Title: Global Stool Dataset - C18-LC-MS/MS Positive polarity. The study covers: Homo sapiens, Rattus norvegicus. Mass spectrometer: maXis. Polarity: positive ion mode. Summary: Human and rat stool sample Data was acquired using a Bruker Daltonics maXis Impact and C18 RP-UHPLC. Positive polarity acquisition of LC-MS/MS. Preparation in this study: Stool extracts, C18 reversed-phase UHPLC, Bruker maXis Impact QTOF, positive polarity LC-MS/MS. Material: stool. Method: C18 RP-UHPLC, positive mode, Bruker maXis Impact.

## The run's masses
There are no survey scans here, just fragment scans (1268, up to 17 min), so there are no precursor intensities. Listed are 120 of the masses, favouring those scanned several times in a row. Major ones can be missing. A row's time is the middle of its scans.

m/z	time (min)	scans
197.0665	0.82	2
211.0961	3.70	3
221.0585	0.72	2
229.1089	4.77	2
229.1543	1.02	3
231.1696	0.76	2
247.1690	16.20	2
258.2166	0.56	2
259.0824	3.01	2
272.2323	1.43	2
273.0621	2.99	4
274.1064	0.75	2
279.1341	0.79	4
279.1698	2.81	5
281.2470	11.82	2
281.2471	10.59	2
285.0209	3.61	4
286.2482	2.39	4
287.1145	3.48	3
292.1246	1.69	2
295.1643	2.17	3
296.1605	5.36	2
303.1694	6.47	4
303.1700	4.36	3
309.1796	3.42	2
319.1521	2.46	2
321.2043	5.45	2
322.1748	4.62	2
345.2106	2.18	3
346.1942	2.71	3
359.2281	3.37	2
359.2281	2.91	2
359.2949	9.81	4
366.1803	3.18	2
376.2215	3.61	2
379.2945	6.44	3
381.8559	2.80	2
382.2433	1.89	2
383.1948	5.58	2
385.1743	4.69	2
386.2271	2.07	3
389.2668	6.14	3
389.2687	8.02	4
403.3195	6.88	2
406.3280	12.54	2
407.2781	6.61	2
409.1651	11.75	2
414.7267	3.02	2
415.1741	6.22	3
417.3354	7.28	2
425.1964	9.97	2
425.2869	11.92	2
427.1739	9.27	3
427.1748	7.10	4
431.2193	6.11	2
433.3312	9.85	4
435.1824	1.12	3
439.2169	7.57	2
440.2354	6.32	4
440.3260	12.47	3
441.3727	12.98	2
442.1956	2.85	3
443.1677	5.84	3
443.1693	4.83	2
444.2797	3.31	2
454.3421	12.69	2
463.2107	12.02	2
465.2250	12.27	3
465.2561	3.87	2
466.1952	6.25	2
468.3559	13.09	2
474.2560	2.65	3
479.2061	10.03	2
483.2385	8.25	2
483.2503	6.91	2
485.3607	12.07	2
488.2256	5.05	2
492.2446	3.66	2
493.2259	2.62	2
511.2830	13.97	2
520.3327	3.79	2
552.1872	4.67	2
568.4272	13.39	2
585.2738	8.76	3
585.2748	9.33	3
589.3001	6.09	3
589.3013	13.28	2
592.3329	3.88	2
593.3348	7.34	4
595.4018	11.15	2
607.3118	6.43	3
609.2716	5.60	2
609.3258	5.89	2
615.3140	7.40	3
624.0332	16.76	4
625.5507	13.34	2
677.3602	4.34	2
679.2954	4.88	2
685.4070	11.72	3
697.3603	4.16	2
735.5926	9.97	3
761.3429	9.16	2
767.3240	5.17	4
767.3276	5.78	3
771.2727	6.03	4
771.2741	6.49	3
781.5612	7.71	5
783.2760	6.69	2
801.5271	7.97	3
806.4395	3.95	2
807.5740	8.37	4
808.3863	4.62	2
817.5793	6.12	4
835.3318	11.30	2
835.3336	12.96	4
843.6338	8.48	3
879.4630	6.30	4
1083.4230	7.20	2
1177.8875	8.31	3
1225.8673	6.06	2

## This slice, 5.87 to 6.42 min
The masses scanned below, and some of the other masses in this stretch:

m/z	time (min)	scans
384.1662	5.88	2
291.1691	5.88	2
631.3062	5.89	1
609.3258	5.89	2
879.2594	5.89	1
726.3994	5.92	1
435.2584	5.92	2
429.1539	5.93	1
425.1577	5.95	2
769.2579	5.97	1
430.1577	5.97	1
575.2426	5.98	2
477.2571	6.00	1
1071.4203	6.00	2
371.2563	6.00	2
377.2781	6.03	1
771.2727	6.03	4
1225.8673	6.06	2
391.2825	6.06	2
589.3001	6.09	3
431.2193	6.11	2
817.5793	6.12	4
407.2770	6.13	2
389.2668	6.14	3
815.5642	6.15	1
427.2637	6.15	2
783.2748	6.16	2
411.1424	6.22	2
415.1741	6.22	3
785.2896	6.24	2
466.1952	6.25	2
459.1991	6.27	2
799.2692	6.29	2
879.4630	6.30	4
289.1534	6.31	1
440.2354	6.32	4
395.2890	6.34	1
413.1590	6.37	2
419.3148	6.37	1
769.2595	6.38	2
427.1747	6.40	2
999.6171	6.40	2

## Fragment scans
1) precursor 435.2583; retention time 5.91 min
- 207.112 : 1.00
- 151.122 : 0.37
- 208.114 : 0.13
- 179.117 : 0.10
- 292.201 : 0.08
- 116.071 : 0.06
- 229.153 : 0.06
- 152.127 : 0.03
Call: By mass alone: 151.122 C9H15N2+, 116.071 C5H10NO2+.

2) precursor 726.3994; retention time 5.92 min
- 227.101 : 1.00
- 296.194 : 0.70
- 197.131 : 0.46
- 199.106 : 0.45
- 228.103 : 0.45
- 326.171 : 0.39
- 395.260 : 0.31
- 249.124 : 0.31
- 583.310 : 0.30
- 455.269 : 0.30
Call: Unassigned.

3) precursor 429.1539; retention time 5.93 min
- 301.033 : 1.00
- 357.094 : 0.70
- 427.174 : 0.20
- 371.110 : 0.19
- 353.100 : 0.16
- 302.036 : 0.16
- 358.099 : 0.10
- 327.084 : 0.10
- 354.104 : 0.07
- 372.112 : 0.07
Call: C23H25O8+; most likely C23H24O8 as [M+H]+. No structure assigned.
Annotated peaks:
- 301.033: C15H9O7+
- 327.084: C18H15O6+
- 353.100: C20H17O6+ loss of C3H8O2
- 357.094: C19H17O7+ loss of C4H8O
- 371.110: C20H19O7+ loss of C3H6O

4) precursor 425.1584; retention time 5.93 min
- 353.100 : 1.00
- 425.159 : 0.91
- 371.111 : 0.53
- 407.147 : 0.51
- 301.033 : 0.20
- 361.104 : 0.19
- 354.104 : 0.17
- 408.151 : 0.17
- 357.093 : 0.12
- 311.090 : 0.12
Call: Composition C24H25O7+; not identified further. Likely class: Benzopyrans.
Annotated peaks:
- 301.033: C15H9O7+
- 311.090: C18H15O5+
- 353.100: C20H17O6+ loss of C4H8O
- 357.093: C19H17O7+ loss of C5H8
- 361.104: C22H17O5+
- 371.111: C20H19O7+ loss of C4H6
- 407.147: C24H23O6+ loss of H2O
- 425.159: precursor

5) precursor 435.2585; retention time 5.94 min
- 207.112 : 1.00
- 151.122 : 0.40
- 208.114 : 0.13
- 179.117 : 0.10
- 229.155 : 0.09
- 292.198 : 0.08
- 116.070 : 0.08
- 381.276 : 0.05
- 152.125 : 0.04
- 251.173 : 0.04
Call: By mass alone: 151.122 C9H15N2+, 116.070 C5H10NO2+.

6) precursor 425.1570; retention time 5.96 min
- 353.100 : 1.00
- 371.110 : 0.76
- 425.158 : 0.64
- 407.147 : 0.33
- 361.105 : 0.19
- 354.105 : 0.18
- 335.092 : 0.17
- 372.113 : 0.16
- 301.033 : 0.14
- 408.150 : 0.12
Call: Composition C24H25O7+; not identified further. Likely class: Benzopyrans.
Annotated peaks:
- 301.033: C15H9O7+
- 335.092: C20H15O5+ loss of C4H10O2
- 353.100: C20H17O6+ loss of C4H8O
- 361.105: C22H17O5+
- 371.110: C20H19O7+ loss of C4H6
- 407.147: C24H23O6+ loss of H2O
- 425.158: precursor

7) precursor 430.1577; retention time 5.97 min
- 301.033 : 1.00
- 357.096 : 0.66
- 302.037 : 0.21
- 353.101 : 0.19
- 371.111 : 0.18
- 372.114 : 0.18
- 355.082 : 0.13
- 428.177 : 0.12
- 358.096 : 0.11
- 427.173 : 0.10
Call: Ion formula probably C23H25O8+. The selected precursor is its M+1 isotope peak.

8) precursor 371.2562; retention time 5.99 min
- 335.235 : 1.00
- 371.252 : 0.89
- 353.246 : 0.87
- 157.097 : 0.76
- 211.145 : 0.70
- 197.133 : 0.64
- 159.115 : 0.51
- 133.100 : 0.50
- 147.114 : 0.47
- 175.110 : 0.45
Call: Mass differences fit H2O to 353.246, 2 H2O to 335.235. By mass alone: 159.115 C12H15+. Tentative formulas, best first: C22H36NaO3+, score 0.13.

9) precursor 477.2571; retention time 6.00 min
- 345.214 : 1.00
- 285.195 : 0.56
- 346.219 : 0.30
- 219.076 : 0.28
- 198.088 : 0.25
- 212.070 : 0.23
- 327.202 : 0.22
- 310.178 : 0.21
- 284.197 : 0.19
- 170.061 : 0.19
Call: C25H37N2O7+; most likely C25H36N2O7 as [M+H]+. No structure assigned. This scan alone may not settle the call.
Annotated peaks:
- 198.088: C10H14O4+•
- 212.070: C13H10NO2+
- 219.076: C11H11N2O3+
- 285.195: C18H25N2O+
- 310.178: C20H24NO2+
- 327.202: C17H29NO5+•
- 345.214: C20H29N2O3+

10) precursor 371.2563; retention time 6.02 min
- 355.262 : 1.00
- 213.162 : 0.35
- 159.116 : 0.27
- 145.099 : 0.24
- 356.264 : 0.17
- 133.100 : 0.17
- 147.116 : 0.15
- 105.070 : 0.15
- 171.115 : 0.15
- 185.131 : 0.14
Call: Composition C24H35O3+; not identified further. Likely class: Steroids and steroid derivatives.
Annotated peaks:
- 105.070: C8H9+
- 133.100: C10H13+
- 145.099: C11H13+
- 147.116: C11H15+
- 159.116: C12H15+
- 171.115: C13H15+
- 185.131: C14H17+
- 213.162: C16H21+

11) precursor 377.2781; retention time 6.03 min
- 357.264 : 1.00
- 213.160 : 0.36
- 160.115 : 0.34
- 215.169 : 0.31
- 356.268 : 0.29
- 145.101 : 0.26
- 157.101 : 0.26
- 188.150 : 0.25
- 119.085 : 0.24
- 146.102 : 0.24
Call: Ion formula probably C22H37N2O3+. This scan alone may not settle the call.

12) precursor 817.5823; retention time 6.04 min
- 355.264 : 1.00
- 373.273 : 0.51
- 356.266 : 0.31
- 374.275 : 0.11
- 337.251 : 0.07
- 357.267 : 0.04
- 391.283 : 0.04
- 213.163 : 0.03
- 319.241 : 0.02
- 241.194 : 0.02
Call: Composition C48H81O10+; not identified further.

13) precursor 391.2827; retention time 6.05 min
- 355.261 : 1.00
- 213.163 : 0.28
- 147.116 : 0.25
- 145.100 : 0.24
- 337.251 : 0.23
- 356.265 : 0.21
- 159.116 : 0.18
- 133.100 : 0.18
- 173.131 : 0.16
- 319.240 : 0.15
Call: Composition C24H39O4+; not identified further.
Annotated peaks:
- 133.100: C10H13+
- 145.100: C11H13+
- 147.116: C11H15+
- 159.116: C12H15+
- 173.131: C13H17+
- 213.163: C16H21+
- 319.240: C24H31+
- 337.251: C24H33O+ loss of 3 H2O
- 355.261: C24H35O2+ loss of 2 H2O

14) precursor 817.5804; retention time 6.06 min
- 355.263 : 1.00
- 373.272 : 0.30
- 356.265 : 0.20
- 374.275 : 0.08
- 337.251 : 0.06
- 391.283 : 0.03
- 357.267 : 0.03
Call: Composition C48H81O10+; not identified further.
Annotated peaks:
- 337.251: C24H33O+
- 355.263: C24H35O2+
- 373.272: C24H37O3+

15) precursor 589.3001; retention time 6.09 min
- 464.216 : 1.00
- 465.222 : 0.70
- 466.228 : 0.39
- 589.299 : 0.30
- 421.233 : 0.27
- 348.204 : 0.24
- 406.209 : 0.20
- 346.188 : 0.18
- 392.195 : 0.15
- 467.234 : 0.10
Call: C33H41N4O6+; most likely C33H40N4O6 as [M+H]+. No structure assigned. Likely class: Tetrapyrroles and derivatives.
Candidates for C33H40N4O6 [M+H]+, with the chance of each:
- CC=C1C(=CC2=NC(=Cc3[nH]c(CC4NC(=O)C(CC)=C4C)c(C)c3CCC(=O)O)C(CCC(=O)O)=C2C)NC(=O)C1C (in silico) (0.13)
- not listed (0.87)
Annotated peaks:
- 346.188: C22H24N3O+
- 348.204: C22H26N3O+
- 392.195: C23H26N3O3+
- 406.209: C24H28N3O3+
- 464.216: C26H30N3O5+
- 465.222: C28H33O6+
- 466.228: C26H32N3O5+
- 589.299: precursor

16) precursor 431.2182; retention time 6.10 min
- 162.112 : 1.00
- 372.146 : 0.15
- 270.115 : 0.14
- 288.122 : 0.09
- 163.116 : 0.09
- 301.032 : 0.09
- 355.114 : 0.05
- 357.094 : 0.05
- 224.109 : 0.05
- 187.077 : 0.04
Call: Not annotated.

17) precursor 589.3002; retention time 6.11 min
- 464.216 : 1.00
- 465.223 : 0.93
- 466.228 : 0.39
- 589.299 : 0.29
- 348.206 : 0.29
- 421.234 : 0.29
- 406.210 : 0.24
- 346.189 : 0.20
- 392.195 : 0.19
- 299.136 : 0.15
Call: C33H41N4O6+; most likely C33H40N4O6 as [M+H]+. No structure assigned.
Candidates for C33H40N4O6 [M+H]+, with the chance of each:
- CC=C1C(=CC2=NC(=Cc3[nH]c(CC4NC(=O)C(CC)=C4C)c(C)c3CCC(=O)O)C(CCC(=O)O)=C2C)NC(=O)C1C (in silico) (0.13)
- not listed (0.87)
Annotated peaks:
- 299.136: C17H19N2O3+
- 346.189: C22H24N3O+
- 348.206: C22H26N3O+
- 392.195: C23H26N3O3+
- 406.210: C24H28N3O3+
- 464.216: C26H30N3O5+
- 465.223: C28H33O6+
- 589.299: precursor

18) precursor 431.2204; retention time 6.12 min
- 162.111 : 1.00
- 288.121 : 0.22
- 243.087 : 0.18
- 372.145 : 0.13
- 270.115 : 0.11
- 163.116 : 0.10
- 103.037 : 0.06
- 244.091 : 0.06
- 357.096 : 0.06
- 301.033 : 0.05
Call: Mass differences fit C3H9N to 372.145. By mass alone: 103.037 C4H7O3+.

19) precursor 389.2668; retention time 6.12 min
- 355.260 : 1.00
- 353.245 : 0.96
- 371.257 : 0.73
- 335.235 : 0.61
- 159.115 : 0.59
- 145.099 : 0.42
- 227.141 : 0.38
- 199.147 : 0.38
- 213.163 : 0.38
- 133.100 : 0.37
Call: Composition C24H37O4+; not identified further. Likely class: Steroids and steroid derivatives.
Annotated peaks:
- 133.100: C10H13+
- 145.099: C11H13+
- 159.115: C12H15+
- 199.147: C15H19+
- 213.163: C16H21+
- 227.141: C16H19O+
- 335.235: C24H31O+ loss of 3 H2O
- 353.245: C24H33O2+ loss of 2 H2O
- 371.257: C24H35O3+ loss of H2O

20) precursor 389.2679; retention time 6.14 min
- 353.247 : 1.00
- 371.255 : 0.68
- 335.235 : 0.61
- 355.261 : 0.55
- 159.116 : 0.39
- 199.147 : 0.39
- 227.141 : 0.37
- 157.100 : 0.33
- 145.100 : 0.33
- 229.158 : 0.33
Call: Composition C24H37O4+; not identified further. Likely class: Steroids and steroid derivatives.
Annotated peaks:
- 145.100: C11H13+
- 157.100: C12H13+
- 159.116: C12H15+
- 199.147: C15H19+
- 227.141: C16H19O+
- 229.158: C16H21O+
- 335.235: C24H31O+ loss of 3 H2O
- 353.247: C24H33O2+ loss of 2 H2O
- 371.255: C24H35O3+ loss of H2O

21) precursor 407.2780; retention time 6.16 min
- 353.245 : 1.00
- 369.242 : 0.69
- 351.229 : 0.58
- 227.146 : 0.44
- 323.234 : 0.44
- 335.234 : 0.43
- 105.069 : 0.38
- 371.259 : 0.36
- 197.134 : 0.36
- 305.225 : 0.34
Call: C24H39O5+; most likely C24H38O5 as [M+H]+. No structure assigned. Likely class: Steroids and steroid derivatives.
Candidates for C24H38O5 [M+H]+, with the chance of each:
- 3beta,7alpha,12alpha-Trihydroxychol-5-en-24-oic Acid, CC(CCC(=O)O)C1CCC2C3C(O)C=C4CC(O)CCC4(C)C3CC(O)C12C (0.23)
- CC(CCC(=O)O)C1CC(=O)C2C3CCC4CC(O)CCC4(C)C3CC(O)C12C (0.04)
- not listed (0.73)
Annotated peaks:
- 105.069: C8H9+
- 305.225: C23H29+
- 323.234: C23H31O+
- 335.234: C24H31O+
- 353.245: C24H33O2+ loss of 3 H2O
- 371.259: C24H35O3+ loss of 2 H2O

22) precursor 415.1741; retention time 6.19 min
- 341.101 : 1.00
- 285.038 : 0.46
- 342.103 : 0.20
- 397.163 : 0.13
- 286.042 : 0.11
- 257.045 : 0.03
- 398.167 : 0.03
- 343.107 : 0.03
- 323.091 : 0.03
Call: C23H27O7+; most likely C23H26O7 as [M+H]+. No structure assigned. Likely class: Benzopyrans.
Annotated peaks:
- 285.038: C15H9O6+
- 341.101: C19H17O6+ loss of C4H10O
- 397.163: C23H25O6+ loss of H2O

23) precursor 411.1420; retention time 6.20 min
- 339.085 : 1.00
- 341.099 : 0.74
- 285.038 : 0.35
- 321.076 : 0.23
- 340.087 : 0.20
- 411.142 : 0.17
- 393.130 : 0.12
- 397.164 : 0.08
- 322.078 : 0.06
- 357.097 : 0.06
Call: Composition C23H23O7+; not identified further. Likely class: Benzopyrans.
Annotated peaks:
- 285.038: C15H9O6+
- 321.076: C19H13O5+ loss of C4H10O2
- 339.085: C19H15O6+ loss of C4H8O
- 341.099: C19H17O6+ loss of C4H6O
- 357.097: C19H17O7+ loss of C4H6
- 393.130: C23H21O6+ loss of H2O
- 411.142: precursor

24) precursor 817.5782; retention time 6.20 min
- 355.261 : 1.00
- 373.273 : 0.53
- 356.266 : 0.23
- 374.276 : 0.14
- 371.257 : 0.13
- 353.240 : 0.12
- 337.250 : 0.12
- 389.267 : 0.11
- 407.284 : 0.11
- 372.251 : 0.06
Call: Ion formula probably C48H81O10+.
Annotated peaks:
- 337.250: C24H33O+
- 355.261: C24H35O2+
- 371.257: C24H35O3+
- 373.273: C24H37O3+
- 389.267: C24H37O4+

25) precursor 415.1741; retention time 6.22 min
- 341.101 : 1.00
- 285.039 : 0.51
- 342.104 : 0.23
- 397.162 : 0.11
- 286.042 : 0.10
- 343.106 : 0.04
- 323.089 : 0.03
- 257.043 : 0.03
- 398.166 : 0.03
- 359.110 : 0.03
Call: C23H27O7+; most likely C23H26O7 as [M+H]+. No structure assigned.
Annotated peaks:
- 285.039: C15H9O6+
- 341.101: C19H17O6+ loss of C4H10O
- 397.162: C23H25O6+ loss of H2O

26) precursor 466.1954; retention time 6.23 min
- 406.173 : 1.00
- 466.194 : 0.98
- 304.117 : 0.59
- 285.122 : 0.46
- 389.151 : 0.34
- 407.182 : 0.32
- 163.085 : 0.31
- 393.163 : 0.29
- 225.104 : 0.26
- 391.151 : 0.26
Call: C25H28N3O6+; most likely C25H27N3O6 as [M+H]+. No structure assigned.
Candidates for C25H27N3O6 [M+H]+, with the chance of each:
- Uroerythrin, C=CC1=C(C)C(=O)N=C1C=c1[nH]c(=Cc2[nH]c(O)c(C)c2CCC(=O)O)c(CCC(=O)O)c1C (0.32)
- C=CC1=C(C)C(=O)NC1=Cc1[nH]c(C=C2NC(=O)C(C)=C2CCC(=O)O)c(CCC(=O)O)c1C (0.11)
- C=CC1=C(C)C(=Cc2[nH]c(C=C3NC(=O)C(C)=C3CCC(=O)O)c(CCC(=O)O)c2C)NC1=O (0.10)
- C=CC1=C(C)C(C=c2[nH]c(=Cc3[nH]c(O)c(C)c3CCC(=O)O)c(CCC(=O)O)c2C)=NC1=O (0.08)
- C=Cc1c(C=c2[nH]c(=CC3=NC(=O)C(C)=C3CCC(=O)O)c(CCC(=O)O)c2C)[nH]c(O)c1C (0.05)
- not listed (0.34)
Annotated peaks:
- 285.122: C16H17N2O3+
- 304.117: C16H18NO5+
- 391.151: C24H23O5+ loss of CH5N3O
- 406.173: C23H24N3O4+ loss of C2H4O2
- 466.194: precursor

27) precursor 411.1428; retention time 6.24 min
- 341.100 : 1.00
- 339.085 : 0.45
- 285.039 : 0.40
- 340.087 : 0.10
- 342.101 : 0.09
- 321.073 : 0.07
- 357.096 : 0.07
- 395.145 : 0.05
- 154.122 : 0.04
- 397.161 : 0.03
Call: Composition C23H23O7+; not identified further. Likely class: Benzopyrans.
Annotated peaks:
- 285.039: C15H9O6+
- 321.073: C19H13O5+ loss of C4H10O2
- 339.085: C19H15O6+ loss of C4H8O
- 341.100: C19H17O6+ loss of C4H6O
- 357.096: C19H17O7+ loss of C4H6

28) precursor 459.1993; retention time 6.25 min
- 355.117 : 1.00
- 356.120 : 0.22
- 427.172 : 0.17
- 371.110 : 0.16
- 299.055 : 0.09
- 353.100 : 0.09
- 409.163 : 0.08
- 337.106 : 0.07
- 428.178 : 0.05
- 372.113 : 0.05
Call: C25H31O8+; most likely C25H30O8 as [M+H]+. No structure assigned. Likely class: Benzopyrans.
Annotated peaks:
- 299.055: C16H11O6+
- 355.117: C20H19O6+
- 371.110: C20H19O7+ loss of C5H12O
- 409.163: C24H25O6+
- 427.172: C24H27O7+ loss of CH4O

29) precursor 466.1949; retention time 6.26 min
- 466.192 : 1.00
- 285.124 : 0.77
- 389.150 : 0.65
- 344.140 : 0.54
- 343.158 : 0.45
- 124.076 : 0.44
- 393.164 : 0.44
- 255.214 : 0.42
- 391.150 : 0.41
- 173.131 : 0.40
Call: Ion formula probably C25H28N3O6+. This scan alone may not settle the call.
Candidates for C25H27N3O6 [M+H]+, with the chance of each:
- Uroerythrin, C=CC1=C(C)C(=O)N=C1C=c1[nH]c(=Cc2[nH]c(O)c(C)c2CCC(=O)O)c(CCC(=O)O)c1C (0.15)
- C=CC1=C(C)C(C=c2[nH]c(=Cc3[nH]c(O)c(C)c3CCC(=O)O)c(CCC(=O)O)c2C)=NC1=O (0.05)
- C=CC1=C(C)C(=O)NC1=Cc1[nH]c(C=C2NC(=O)C(C)=C2CCC(=O)O)c(CCC(=O)O)c1C (0.04)
- C=CC1=C(C)C(=Cc2[nH]c(C=C3NC(=O)C(C)=C3CCC(=O)O)c(CCC(=O)O)c2C)NC1=O (0.04)
- not listed (0.72)
Annotated peaks:
- 124.076: C7H10NO+
- 173.131: C13H17+
- 389.150: C23H21N2O4+ loss of C2H7NO2
- 391.150: C24H23O5+ loss of CH5N3O
- 393.164: C22H23N3O4+•
- 466.192: precursor

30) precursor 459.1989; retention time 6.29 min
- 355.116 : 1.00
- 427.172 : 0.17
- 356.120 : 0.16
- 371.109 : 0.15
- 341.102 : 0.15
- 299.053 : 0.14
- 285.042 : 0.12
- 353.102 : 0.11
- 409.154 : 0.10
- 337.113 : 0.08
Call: C25H31O8+; most likely C25H30O8 as [M+H]+. No structure assigned. This scan alone may not settle the call.
Annotated peaks:
- 299.053: C16H11O6+
- 341.102: C19H17O6+
- 355.116: C20H19O6+
- 371.109: C20H19O7+ loss of C5H12O
- 427.172: C24H27O7+ loss of CH4O

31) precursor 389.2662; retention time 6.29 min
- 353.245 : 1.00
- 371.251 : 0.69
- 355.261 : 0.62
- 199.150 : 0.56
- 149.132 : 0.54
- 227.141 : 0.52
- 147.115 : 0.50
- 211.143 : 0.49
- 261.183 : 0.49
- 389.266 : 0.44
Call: Ion formula probably C24H37O4+.

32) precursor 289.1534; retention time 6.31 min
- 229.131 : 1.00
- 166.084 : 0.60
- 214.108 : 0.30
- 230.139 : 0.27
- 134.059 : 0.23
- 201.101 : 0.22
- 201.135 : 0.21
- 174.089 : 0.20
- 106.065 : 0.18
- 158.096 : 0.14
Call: Ion formula probably C16H21N2O3+.
Annotated peaks:
- 106.065: C7H8N+
- 134.059: C8H8NO+
- 158.096: C11H12N+
- 166.084: C9H12NO2+
- 201.101: C12H13N2O+ loss of C4H8O2
- 214.108: C13H14N2O+•
- 229.131: C14H17N2O+ loss of C2H4O2
- 230.139: C14H18N2O+•

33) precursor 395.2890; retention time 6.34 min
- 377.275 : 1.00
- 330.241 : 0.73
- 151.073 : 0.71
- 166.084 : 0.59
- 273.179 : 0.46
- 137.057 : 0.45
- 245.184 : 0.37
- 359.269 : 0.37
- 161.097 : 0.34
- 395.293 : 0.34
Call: Mass differences fit 2 H2O to 359.269.

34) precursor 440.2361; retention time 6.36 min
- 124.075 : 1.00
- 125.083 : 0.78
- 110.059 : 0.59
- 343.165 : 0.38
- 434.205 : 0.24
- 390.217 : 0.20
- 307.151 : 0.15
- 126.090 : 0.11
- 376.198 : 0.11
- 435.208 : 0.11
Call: Tentative formulas, best first: C25H34N3O2S+, score 0.30.

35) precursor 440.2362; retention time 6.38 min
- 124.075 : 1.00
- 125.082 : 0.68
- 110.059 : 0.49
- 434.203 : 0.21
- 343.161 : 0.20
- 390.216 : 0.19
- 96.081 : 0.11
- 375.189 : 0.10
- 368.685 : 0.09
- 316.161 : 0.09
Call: By mass alone: 96.081 C6H10N+. Tentative formulas, best first: C25H34N3O2S+, score 0.21.

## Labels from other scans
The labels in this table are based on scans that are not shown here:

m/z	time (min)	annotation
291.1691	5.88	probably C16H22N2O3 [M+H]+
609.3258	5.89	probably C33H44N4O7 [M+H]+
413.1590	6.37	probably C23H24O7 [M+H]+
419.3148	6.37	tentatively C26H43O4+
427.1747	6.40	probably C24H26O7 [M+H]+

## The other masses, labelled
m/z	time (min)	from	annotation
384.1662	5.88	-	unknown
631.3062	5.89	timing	probably [M+Na]+ of the molecule that gives 609.3258 (C33H44N4O7)
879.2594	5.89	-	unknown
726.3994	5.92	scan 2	unknown
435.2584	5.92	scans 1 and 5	unknown
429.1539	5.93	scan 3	probably C23H24O8 [M+H]+
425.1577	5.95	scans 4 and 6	C24H25O7+
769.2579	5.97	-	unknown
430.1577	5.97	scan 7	perhaps an isotope peak of C23H25O8+
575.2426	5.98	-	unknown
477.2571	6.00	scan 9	probably C25H36N2O7 [M+H]+
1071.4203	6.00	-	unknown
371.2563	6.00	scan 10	C24H35O3+
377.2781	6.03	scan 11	tentatively C22H37N2O3+
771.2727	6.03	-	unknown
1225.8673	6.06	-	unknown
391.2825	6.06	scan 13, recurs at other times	C24H39O4+ (perhaps background, or a peak's tail)
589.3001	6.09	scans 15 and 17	probably C33H40N4O6 [M+H]+
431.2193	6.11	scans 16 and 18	unknown
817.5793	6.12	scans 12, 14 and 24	probably C48H81O10+
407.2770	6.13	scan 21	probably C24H38O5 [M+H]+
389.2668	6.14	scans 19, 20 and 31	C24H37O4+
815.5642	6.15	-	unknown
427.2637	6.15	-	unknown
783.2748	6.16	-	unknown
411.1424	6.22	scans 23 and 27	C23H23O7+
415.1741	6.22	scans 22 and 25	probably C23H26O7 [M+H]+
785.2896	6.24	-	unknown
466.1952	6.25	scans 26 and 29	probably C25H27N3O6 [M+H]+
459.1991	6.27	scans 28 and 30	probably C25H30O8 [M+H]+
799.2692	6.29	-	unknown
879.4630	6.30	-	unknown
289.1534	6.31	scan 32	tentatively C16H21N2O3+
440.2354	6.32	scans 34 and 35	unknown
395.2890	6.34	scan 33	unknown
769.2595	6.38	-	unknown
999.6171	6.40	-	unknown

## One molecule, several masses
- At 5.89 min, 2 masses probably come from one molecule, C33H44N4O7: 609.3258 [M+H]+ and 631.3062 [M+Na]+.